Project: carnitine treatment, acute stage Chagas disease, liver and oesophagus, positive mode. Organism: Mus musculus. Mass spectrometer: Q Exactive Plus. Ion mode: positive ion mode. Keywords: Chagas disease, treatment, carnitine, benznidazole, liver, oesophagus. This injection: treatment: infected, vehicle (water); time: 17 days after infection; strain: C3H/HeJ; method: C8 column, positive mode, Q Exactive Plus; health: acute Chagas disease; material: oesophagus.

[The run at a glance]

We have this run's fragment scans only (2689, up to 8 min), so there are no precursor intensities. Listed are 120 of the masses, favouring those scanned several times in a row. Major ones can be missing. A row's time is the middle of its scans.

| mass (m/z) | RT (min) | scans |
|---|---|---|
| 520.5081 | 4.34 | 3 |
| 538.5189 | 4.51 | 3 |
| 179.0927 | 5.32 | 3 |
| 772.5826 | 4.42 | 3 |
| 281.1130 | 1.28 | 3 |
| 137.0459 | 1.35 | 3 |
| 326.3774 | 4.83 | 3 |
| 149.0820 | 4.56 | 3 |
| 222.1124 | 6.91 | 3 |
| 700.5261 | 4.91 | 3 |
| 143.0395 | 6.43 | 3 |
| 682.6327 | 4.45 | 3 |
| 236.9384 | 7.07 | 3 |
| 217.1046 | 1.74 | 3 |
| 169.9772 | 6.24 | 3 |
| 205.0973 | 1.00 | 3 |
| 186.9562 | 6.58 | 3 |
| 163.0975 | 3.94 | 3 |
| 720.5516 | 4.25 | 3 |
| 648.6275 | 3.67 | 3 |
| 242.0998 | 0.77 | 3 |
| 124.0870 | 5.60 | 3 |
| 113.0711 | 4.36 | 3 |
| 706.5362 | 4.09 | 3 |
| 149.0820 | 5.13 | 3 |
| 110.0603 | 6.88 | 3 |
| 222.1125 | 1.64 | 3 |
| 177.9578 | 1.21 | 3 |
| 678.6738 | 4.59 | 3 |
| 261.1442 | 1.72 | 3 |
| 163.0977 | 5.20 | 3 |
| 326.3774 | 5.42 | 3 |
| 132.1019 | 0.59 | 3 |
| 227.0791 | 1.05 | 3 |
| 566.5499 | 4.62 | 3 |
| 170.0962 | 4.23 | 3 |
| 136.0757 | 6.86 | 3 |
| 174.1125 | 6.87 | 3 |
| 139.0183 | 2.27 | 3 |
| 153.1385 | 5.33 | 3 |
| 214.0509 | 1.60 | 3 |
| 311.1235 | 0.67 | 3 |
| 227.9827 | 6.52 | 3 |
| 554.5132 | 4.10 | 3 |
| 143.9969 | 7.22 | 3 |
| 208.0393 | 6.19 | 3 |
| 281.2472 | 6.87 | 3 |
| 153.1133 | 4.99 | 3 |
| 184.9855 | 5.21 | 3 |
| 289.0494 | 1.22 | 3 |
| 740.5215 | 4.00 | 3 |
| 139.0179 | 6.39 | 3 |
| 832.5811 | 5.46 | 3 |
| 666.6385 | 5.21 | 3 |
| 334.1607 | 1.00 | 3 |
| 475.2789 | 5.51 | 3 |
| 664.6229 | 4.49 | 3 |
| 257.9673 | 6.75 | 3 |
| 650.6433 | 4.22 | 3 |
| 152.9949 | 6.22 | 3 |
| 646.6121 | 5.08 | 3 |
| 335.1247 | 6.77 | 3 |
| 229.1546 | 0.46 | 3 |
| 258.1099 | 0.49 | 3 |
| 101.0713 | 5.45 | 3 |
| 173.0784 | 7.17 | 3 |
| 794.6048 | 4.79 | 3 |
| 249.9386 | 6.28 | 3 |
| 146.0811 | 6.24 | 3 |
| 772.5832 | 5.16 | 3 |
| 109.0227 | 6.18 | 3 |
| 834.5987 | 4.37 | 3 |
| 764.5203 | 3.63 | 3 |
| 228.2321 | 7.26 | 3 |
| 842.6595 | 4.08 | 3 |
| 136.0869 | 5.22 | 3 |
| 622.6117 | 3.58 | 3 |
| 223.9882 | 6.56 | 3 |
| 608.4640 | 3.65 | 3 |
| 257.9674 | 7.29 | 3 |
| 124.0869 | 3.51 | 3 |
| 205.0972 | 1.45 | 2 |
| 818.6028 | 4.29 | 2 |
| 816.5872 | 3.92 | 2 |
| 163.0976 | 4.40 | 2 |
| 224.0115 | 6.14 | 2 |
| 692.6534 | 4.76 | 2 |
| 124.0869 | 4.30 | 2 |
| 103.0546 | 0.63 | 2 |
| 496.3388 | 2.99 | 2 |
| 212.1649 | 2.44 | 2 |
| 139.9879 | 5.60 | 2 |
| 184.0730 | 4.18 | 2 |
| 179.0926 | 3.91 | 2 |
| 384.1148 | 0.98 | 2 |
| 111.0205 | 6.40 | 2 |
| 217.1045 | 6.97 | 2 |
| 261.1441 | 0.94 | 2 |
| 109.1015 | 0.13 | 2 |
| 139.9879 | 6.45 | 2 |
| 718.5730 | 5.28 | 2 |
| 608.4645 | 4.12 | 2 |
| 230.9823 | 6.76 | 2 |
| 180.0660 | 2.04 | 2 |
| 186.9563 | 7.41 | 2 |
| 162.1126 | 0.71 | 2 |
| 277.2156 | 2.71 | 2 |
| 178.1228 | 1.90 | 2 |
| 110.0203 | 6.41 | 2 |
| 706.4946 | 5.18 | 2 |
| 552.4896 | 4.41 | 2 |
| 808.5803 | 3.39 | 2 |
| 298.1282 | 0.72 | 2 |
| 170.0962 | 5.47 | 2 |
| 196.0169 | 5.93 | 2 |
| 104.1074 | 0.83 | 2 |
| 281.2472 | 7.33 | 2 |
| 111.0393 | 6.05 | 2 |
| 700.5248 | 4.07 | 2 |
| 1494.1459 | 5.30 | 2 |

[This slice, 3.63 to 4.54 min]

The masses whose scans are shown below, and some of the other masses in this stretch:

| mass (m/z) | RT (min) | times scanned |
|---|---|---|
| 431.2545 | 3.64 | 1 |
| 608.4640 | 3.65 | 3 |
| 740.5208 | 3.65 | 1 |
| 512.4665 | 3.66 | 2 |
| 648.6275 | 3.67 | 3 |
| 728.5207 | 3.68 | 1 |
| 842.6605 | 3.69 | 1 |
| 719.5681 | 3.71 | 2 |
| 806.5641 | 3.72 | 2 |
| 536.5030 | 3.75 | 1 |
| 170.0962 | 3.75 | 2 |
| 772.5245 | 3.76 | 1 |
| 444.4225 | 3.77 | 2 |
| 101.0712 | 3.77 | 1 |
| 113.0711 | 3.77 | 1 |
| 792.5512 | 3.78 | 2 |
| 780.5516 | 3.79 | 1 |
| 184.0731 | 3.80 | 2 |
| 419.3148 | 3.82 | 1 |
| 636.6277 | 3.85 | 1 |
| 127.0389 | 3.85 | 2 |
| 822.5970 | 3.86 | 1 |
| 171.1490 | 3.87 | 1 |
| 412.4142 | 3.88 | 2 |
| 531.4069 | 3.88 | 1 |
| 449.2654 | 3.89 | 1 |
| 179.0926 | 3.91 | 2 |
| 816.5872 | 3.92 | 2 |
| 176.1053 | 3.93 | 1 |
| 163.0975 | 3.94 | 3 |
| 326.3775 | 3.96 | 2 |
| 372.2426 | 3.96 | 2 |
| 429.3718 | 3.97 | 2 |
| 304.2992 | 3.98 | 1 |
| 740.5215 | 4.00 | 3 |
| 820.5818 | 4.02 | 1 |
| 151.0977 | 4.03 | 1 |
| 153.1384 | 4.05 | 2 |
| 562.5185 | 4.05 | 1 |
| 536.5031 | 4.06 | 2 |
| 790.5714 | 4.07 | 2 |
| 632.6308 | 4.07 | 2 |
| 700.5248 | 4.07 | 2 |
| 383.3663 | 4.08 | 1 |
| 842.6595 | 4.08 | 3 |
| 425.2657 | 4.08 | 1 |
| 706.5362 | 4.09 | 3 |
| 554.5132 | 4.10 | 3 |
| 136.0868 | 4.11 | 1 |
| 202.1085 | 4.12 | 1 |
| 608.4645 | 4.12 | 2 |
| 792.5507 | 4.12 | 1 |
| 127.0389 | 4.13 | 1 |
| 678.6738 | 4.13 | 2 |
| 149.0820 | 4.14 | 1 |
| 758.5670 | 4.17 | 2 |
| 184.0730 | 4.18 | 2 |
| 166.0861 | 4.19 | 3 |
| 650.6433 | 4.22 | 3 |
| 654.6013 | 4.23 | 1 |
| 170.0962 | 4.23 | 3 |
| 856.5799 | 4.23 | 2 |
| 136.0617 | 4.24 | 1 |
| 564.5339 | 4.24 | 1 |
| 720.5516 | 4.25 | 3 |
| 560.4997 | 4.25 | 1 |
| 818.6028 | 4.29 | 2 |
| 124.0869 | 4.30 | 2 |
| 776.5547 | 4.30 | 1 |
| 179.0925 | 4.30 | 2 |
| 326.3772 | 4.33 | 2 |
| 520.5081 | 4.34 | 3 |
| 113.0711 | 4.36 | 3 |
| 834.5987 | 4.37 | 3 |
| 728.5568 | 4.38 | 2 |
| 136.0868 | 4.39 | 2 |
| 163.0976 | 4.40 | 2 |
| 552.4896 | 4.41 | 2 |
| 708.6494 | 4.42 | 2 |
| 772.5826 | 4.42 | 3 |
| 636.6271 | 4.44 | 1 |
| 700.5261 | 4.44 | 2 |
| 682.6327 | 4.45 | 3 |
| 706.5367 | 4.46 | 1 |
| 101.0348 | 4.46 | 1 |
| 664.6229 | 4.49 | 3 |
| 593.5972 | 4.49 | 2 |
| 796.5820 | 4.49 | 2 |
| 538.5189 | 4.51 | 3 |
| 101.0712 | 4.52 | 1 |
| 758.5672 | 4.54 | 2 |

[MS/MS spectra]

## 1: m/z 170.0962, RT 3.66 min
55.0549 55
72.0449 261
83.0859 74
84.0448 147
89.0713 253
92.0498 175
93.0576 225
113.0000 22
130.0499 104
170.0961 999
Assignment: Ion formula C12H12N+; adduct and structure open.

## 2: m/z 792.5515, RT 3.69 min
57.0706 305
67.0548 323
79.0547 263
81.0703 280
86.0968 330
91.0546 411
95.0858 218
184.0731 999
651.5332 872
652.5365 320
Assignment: Ion formula probably C45H79NO8P+. Class: Glycerophospholipids.
Peaks:
57.0706: C4H9+
67.0548: C5H7+
79.0547: C6H7+
81.0703: C6H9+
86.0968: C5H12N+
91.0546: C7H7+
95.0858: C7H11+
184.0731: C5H15NO4P+

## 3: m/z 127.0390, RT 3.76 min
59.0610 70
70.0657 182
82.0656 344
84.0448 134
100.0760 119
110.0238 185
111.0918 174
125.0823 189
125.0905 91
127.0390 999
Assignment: Formula: undetermined. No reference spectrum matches.

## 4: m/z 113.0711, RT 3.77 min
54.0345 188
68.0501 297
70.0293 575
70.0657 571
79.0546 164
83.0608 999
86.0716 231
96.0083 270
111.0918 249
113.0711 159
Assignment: Likely formula C5H8N2O ([M+H]+, ion C5H9N2O+).
Peaks:
54.0345: C3H4N+ (loss of C2H5NO)
68.0501: C4H6N+ (loss of CH3NO)
70.0293: C3H4NO+ (loss of C2H5N)
70.0657: C4H8N+ (loss of HNCO)
83.0608: C4H7N2+ (loss of CH2O)
113.0711: precursor

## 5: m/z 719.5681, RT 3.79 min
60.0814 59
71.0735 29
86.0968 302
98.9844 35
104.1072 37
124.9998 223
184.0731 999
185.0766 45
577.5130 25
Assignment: Likely formula C39H79N2O7P ([M+H]+, ion C39H80N2O7P+).
Peaks:
60.0814: C3H10N+
86.0968: C5H12N+
124.9998: C2H6O4P+
184.0731: C5H15NO4P+

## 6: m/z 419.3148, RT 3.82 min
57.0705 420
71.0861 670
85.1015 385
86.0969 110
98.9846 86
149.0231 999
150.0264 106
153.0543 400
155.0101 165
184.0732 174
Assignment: Fragments with one fitting formula: 86.0969 C5H12N+, 85.1015 C6H13+, 71.0861 C5H11+, 57.0705 C4H9+. Formula: undetermined. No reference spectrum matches.

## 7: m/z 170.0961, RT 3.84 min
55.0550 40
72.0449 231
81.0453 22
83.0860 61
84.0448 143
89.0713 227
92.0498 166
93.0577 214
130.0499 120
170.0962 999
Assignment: Ion formula C12H12N+; adduct and structure open.

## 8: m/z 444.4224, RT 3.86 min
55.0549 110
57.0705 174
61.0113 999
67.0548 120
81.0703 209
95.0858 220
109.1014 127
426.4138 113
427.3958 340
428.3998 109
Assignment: Likely formula C27H57NOS ([M+H]+, ion C27H58NOS+).
Peaks:
55.0549: C4H7+
57.0705: C4H9+
61.0113: C2H5S+
67.0548: C5H7+
81.0703: C6H9+
95.0858: C7H11+
109.1014: C8H13+
426.4138: C27H56NS+ (loss of H2O)
427.3958: C27H55OS+ (loss of NH3)

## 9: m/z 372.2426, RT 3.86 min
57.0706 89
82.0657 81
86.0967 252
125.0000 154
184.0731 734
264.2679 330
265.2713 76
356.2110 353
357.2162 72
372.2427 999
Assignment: Fragments with one fitting formula: 86.0967 C5H12N+, 82.0657 C5H8N+, 57.0706 C4H9+. Formula: undetermined. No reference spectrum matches.

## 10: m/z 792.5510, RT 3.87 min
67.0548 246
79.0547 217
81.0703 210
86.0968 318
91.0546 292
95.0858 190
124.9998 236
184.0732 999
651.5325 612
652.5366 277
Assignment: Ion formula probably C45H79NO8P+. Class: Glycerophospholipids.
Peaks:
67.0548: C5H7+
79.0547: C6H7+
81.0703: C6H9+
86.0968: C5H12N+
91.0546: C7H7+
95.0858: C7H11+
124.9998: C2H6O4P+
184.0732: C5H15NO4P+

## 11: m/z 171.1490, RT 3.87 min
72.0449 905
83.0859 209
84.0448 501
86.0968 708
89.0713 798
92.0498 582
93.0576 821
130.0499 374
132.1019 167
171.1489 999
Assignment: Likely formula C9H18N2O ([M+H]+, ion C9H19N2O+).
Structure candidates for C9H18N2O [M+H]+, most likely first:
3-Cyclohexyl-1,1-dimethylurea, CN(C)C(=O)NC1CCCCC1 (0.35)
none of these (0.65)
Peaks:
72.0449: C3H6NO+ (loss of C6H13N)
83.0859: C6H11+ (loss of C3H8N2O)
84.0448: C4H6NO+ (loss of C5H13N)
86.0968: C5H12N+ (loss of C4H7NO)
89.0713: C3H9N2O+ (loss of C6H10)
92.0498: C6H6N+
93.0576: C6H7N+•
171.1489: precursor

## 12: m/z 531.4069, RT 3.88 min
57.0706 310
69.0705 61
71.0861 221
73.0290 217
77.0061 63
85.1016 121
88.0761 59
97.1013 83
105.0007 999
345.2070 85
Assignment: [M+H]+ of C30H58O5S; probably CCCCCCCCCCCCOC(=O)CCSCCC(=O)OCCCCCCC(O)CCCCC or a near isomer. Class: Carboxylic acids and derivatives.
Peaks:
57.0706: C4H9+
69.0705: C5H9+
71.0861: C5H11+
73.0290: C3H5O2+
77.0061: C2H5OS+
85.1016: C6H13+
97.1013: C7H13+
105.0007: C3H5O2S+

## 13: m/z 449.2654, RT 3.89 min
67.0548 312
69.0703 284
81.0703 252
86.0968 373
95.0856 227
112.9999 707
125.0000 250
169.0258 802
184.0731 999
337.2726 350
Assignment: Fragments with one fitting formula: 95.0856 C7H11+, 86.0968 C5H12N+, 81.0703 C6H9+, 69.0703 C5H9+, 67.0548 C5H7+. Formula: undetermined. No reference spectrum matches.

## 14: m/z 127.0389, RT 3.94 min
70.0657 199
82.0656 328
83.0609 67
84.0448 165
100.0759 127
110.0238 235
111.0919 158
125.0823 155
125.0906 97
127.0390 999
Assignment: Formula: undetermined. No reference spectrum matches.

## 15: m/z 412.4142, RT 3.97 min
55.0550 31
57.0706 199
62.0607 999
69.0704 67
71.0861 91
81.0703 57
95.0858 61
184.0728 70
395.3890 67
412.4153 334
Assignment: N-acylethanolamine; NAE 24:0; C26H53NO2; [M+H]+.
Peaks:
57.0706: C4H9+
62.0607: C2H8NO+
69.0704: C5H9+
71.0861: C5H11+
81.0703: C6H9+
95.0858: C7H11+
395.3890: C26H51O2+ (loss of NH3)
412.4153: precursor

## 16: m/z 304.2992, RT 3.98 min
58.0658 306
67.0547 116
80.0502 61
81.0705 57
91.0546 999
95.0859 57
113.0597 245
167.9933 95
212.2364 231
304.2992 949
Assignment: [M]+ of C21H38N: Benzododecinium, CCCCCCCCCCCC[N+](C)(C)Cc1ccccc1, or an isomer much like it. Class: Benzene and substituted derivatives.
Structure candidates for C21H38N [M]+, most likely first:
Benzododecinium, CCCCCCCCCCCC[N+](C)(C)Cc1ccccc1 (0.46)
none of these (0.54)
Peaks:
58.0658: C3H8N+
67.0547: C5H7+
80.0502: C5H6N+
81.0705: C6H9+
91.0546: C7H7+
95.0859: C7H11+
304.2992: precursor

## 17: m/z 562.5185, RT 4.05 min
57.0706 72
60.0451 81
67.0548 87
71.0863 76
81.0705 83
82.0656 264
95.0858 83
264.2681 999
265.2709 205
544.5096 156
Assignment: Likely formula C36H67NO3 ([M+H]+, ion C36H68NO3+). Class: Sphingolipids.
Peaks:
57.0706: C4H9+
60.0451: C2H6NO+
67.0548: C5H7+
71.0863: C5H11+
81.0705: C6H9+
82.0656: C5H8N+
95.0858: C7H11+
264.2681: C18H34N+
544.5096: C36H66NO2+ (loss of H2O)

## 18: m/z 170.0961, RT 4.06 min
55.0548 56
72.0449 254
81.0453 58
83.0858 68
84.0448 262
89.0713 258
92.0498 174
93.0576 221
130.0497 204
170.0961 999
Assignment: Ion formula C12H12N+; adduct and structure open.

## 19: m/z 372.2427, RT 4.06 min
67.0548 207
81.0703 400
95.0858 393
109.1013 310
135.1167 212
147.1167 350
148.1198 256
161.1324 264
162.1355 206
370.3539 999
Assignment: Fragments with one fitting formula: 161.1324 C12H17+, 147.1167 C11H15+, 135.1167 C10H15+, 109.1013 C8H13+, 95.0858 C7H11+, 81.0703 C6H9+, 67.0548 C5H7+. Formula: undetermined. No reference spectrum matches.

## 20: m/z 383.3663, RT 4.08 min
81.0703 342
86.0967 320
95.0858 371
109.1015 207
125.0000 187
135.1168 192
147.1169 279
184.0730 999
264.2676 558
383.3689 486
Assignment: Fragments with one fitting formula: 147.1169 C11H15+, 135.1168 C10H15+, 109.1015 C8H13+, 95.0858 C7H11+, 86.0967 C5H12N+, 81.0703 C6H9+. Formula: undetermined. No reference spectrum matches.

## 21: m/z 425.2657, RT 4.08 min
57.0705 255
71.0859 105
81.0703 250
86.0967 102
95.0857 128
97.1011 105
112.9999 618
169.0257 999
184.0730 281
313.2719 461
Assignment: Fragments with one fitting formula: 97.1011 C7H13+, 95.0857 C7H11+, 86.0967 C5H12N+, 81.0703 C6H9+, 71.0859 C5H11+, 57.0705 C4H9+. Formula: undetermined. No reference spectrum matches.

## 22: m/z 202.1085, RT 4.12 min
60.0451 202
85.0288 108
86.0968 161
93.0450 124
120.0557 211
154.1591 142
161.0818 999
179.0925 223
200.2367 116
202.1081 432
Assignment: Ion formula C10H12N5+; adduct and structure open.
Peaks:
93.0450: C5H5N2+ (loss of C5H7N3)
120.0557: C6H6N3+ (loss of C4H6N2)
161.0818: C8H9N4+ (loss of C2H3N)
202.1081: precursor

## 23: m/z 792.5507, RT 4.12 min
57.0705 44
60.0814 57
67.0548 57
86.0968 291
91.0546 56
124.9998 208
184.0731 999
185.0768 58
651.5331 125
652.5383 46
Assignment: Ion formula probably C45H79NO8P+. Class: Glycerophospholipids.
Peaks:
57.0705: C4H9+
60.0814: C3H10N+
67.0548: C5H7+
86.0968: C5H12N+
91.0546: C7H7+
124.9998: C2H6O4P+
184.0731: C5H15NO4P+

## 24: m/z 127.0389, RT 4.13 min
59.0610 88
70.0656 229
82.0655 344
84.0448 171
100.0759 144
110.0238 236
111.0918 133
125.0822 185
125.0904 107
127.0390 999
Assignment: Formula: undetermined. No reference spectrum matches.

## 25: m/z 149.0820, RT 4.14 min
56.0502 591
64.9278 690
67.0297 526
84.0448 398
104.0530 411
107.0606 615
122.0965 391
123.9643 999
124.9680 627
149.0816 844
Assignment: Ion formula probably C7H9N4+.

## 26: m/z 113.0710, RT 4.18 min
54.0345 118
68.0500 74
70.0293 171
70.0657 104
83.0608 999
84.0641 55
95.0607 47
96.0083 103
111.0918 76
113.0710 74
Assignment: Likely formula C5H8N2O ([M+H]+, ion C5H9N2O+).
Peaks:
54.0345: C3H4N+ (loss of C2H5NO)
68.0500: C4H6N+ (loss of CH3NO)
70.0293: C3H4NO+ (loss of C2H5N)
70.0657: C4H8N+ (loss of HNCO)
83.0608: C4H7N2+ (loss of CH2O)
95.0607: C5H7N2+ (loss of H2O)
113.0710: precursor

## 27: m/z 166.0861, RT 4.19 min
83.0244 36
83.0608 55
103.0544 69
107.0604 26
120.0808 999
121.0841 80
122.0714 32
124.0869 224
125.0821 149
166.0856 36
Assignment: Likely Phenylalanine, NC(Cc1ccccc1)C(=O)O (C9H11NO2, [M+H]+). Class: Carboxylic acids and derivatives.
Structure candidates for C9H11NO2 [M+H]+, most likely first:
Phenylalanine, NC(Cc1ccccc1)C(=O)O (0.89)
none of these (0.11)
Peaks:
103.0544: C8H7+ (loss of CH5NO2)
120.0808: C8H10N+ phenylalanine immonium
166.0856: precursor

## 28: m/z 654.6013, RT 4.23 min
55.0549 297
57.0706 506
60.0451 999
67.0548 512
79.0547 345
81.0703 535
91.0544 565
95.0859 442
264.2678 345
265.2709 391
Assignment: Likely formula C40H79NO5 ([M+H]+, ion C40H80NO5+).
Peaks:
55.0549: C4H7+
57.0706: C4H9+
60.0451: C2H6NO+
67.0548: C5H7+
79.0547: C6H7+
81.0703: C6H9+
91.0544: C7H7+
95.0859: C7H11+
264.2678: C18H34N+

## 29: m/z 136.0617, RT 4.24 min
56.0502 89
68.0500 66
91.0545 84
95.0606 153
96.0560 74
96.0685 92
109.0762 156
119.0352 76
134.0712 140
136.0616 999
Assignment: Ion formula C5H6N5+; adduct and structure open.

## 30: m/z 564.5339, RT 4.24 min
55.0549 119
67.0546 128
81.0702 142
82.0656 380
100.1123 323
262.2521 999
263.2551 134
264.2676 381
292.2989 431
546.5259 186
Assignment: Level 3: Cer 36:2;O2 | C36H69NO3 | [M+H]+.
Peaks:
55.0549: C4H7+
67.0546: C5H7+
81.0702: C6H9+
82.0656: C5H8N+
100.1123: C6H14N+
262.2521: C18H32N+
292.2989: C20H38N+
546.5259: C36H68NO2+ (loss of H2O)

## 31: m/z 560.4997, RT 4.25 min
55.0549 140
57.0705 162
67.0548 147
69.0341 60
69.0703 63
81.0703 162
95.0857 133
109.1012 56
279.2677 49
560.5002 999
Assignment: Likely the lipid Cer 34:1;O2 (C34H67NO3, [M+Na]+). This ion alone may not settle the call.
Peaks:
55.0549: C4H7+
57.0705: C4H9+
67.0548: C5H7+
69.0341: C4H5O+
69.0703: C5H9+
81.0703: C6H9+
95.0857: C7H11+
109.1012: C8H13+
560.5002: precursor

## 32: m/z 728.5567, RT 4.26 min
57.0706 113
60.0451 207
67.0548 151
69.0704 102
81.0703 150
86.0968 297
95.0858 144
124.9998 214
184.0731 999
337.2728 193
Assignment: Ion formula probably C41H79NO7P+.
Peaks:
57.0706: C4H9+
60.0451: C2H6NO+
67.0548: C5H7+
69.0704: C5H9+
81.0703: C6H9+
86.0968: C5H12N+
95.0858: C7H11+
124.9998: C2H6O4P+
184.0731: C5H15NO4P+
337.2728: C21H37O3+

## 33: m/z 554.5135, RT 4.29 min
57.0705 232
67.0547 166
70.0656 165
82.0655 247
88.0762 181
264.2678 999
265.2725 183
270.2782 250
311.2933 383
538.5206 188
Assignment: Likely formula C34H67NO4 ([M+H]+, ion C34H68NO4+).
Peaks:
57.0705: C4H9+
67.0547: C5H7+
70.0656: C4H8N+
82.0655: C5H8N+
88.0762: C4H10NO+
264.2678: C18H34N+
270.2782: C17H36NO+

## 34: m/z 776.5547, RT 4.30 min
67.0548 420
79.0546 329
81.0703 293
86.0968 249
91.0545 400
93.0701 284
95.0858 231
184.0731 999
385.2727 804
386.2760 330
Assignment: Ion formula probably C45H79NO7P+. Class: Glycerophospholipids.
Peaks:
67.0548: C5H7+
79.0546: C6H7+
81.0703: C6H9+
86.0968: C5H12N+
91.0545: C7H7+
93.0701: C7H9+
95.0858: C7H11+
184.0731: C5H15NO4P+

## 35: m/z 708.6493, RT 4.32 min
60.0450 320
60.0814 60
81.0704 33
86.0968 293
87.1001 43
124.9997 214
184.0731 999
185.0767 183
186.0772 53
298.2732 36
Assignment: Fragments with one fitting formula: 86.0968 C5H12N+, 60.0814 C3H10N+, 60.0450 C2H6NO+. Formula: undetermined. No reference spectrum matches.

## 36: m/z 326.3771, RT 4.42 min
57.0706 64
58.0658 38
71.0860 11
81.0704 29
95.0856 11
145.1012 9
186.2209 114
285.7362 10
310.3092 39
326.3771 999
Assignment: [M]+ of C22H48N; probably Didecyl-dimethylammonium, CCCCCCCCCC[N+](C)(C)CCCCCCCCCC or a near isomer. Class: Organonitrogen compounds.
Peaks:
57.0706: C4H9+
58.0658: C3H8N+
71.0860: C5H11+
186.2209: C12H28N+ (loss of C10H20)
326.3771: precursor

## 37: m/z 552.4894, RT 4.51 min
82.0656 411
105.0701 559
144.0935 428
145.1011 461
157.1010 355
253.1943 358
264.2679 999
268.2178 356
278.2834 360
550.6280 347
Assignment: Fragments with one fitting formula: 157.1010 C12H13+, 145.1011 C11H13+, 105.0701 C8H9+, 82.0656 C5H8N+. Formula: undetermined. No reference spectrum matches.

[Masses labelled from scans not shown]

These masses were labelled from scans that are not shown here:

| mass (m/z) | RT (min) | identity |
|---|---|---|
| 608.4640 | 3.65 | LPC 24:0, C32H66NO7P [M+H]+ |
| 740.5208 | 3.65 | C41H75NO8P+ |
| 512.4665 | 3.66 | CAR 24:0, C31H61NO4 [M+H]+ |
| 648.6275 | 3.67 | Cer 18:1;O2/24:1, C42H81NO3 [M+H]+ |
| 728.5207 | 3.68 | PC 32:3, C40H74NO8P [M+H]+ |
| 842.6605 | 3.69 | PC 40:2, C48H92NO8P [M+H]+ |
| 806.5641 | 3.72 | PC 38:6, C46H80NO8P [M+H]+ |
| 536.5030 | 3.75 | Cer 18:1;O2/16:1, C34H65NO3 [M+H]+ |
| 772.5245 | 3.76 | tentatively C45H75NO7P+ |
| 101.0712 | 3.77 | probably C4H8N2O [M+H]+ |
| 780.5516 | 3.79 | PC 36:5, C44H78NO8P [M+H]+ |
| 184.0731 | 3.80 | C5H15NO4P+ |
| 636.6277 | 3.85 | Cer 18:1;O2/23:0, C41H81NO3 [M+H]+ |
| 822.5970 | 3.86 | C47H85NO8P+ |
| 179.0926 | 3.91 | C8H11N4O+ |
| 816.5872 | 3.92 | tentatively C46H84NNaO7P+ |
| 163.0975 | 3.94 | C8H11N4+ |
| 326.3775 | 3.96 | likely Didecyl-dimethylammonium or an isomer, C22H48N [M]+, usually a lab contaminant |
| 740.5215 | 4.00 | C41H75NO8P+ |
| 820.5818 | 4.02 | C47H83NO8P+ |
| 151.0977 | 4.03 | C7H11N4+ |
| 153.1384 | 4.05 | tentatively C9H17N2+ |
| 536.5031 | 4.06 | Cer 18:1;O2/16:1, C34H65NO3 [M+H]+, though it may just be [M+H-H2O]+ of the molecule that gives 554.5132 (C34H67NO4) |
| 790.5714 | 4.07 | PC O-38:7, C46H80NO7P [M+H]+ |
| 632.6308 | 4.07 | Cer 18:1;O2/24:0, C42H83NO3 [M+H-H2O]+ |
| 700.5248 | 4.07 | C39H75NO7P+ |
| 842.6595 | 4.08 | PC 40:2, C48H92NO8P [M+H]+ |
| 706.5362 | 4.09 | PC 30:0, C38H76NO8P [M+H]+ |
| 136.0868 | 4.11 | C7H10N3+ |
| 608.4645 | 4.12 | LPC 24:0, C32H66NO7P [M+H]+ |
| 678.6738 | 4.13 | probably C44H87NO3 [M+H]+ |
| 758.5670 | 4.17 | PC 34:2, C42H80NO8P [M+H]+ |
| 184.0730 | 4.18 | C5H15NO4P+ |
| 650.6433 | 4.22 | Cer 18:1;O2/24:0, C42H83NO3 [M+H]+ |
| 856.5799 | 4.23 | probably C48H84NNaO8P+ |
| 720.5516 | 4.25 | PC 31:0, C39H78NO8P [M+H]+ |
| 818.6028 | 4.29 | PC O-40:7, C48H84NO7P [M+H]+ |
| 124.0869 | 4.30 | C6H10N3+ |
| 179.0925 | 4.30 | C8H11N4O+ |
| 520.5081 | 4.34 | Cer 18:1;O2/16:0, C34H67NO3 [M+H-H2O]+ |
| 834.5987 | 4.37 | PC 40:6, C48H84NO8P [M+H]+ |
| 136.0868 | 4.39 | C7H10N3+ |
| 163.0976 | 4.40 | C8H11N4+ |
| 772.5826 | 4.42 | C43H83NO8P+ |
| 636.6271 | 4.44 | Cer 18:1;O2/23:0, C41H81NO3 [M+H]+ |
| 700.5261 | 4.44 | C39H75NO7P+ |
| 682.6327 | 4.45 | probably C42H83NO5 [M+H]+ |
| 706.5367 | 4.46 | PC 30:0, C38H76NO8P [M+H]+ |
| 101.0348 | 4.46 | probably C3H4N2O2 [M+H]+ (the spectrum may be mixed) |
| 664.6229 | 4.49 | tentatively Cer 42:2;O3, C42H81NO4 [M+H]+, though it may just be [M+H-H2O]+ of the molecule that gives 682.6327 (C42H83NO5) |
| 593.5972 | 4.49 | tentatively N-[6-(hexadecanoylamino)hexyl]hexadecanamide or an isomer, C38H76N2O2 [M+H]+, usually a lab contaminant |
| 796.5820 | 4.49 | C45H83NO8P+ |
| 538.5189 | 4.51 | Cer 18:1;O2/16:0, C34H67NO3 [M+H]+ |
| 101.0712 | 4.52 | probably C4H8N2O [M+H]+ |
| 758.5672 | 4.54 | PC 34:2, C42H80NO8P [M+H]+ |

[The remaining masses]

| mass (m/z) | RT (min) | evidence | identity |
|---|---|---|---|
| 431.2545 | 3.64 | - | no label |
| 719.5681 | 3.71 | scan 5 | probably C39H79N2O7P [M+H]+ |
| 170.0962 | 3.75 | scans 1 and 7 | probably C12H12N+ |
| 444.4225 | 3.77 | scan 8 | probably C27H57NOS [M+H]+ |
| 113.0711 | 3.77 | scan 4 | probably C5H8N2O [M+H]+ |
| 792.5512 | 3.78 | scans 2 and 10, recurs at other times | tentatively C45H79NO8P+ (perhaps background, or a peak's tail) |
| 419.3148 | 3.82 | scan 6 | no label |
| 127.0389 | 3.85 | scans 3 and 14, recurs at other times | no label (perhaps background, or a peak's tail) |
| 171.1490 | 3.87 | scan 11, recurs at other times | probably C9H18N2O [M+H]+ (perhaps background, or a peak's tail) |
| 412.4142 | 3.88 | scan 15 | NAE 24:0, C26H53NO2 [M+H]+ |
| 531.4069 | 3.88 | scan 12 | likely CCCCCCCCCCCCOC(=O)CCSCCC(=O)OCCCCCCC(O)CCCCC or an isomer, C30H58O5S [M+H]+, usually a lab contaminant |
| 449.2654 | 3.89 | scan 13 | no label |
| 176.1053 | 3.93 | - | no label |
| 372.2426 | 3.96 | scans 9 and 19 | no label |
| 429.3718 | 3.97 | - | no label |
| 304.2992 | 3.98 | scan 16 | Benzododecinium or an isomer, C21H38N [M]+, usually a lab contaminant |
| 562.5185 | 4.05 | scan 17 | probably C36H67NO3 [M+H]+ |
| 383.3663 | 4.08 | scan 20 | no label |
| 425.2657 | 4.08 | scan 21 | no label |
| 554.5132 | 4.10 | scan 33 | probably C34H67NO4 [M+H]+ |
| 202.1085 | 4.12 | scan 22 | C10H12N5+ |
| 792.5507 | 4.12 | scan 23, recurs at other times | tentatively C45H79NO8P+ (perhaps background, or a peak's tail) |
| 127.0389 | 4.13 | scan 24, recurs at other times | no label (perhaps background, or a peak's tail) |
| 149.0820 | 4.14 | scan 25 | tentatively C7H9N4+ |
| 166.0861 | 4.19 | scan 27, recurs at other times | likely Phenylalanine, C9H11NO2 [M+H]+ (perhaps background, or a peak's tail) |
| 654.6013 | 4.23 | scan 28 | probably C40H79NO5 [M+H]+ |
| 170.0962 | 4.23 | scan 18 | probably C12H12N+ |
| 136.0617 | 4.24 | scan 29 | probably C5H6N5+ |
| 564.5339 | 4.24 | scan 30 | Cer 36:2;O2, C36H69NO3 [M+H]+ |
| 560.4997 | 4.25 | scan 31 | likely Cer 34:1;O2, C34H67NO3 [M+Na]+ |
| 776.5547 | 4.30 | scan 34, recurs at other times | tentatively C45H79NO7P+ (perhaps background, or a peak's tail) |
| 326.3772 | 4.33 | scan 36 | likely Didecyl-dimethylammonium or an isomer, C22H48N [M]+, usually a lab contaminant |
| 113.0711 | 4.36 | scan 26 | probably C5H8N2O [M+H]+ |
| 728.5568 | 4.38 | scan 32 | tentatively C41H79NO7P+ |
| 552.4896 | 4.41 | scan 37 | no label |
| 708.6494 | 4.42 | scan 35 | no label |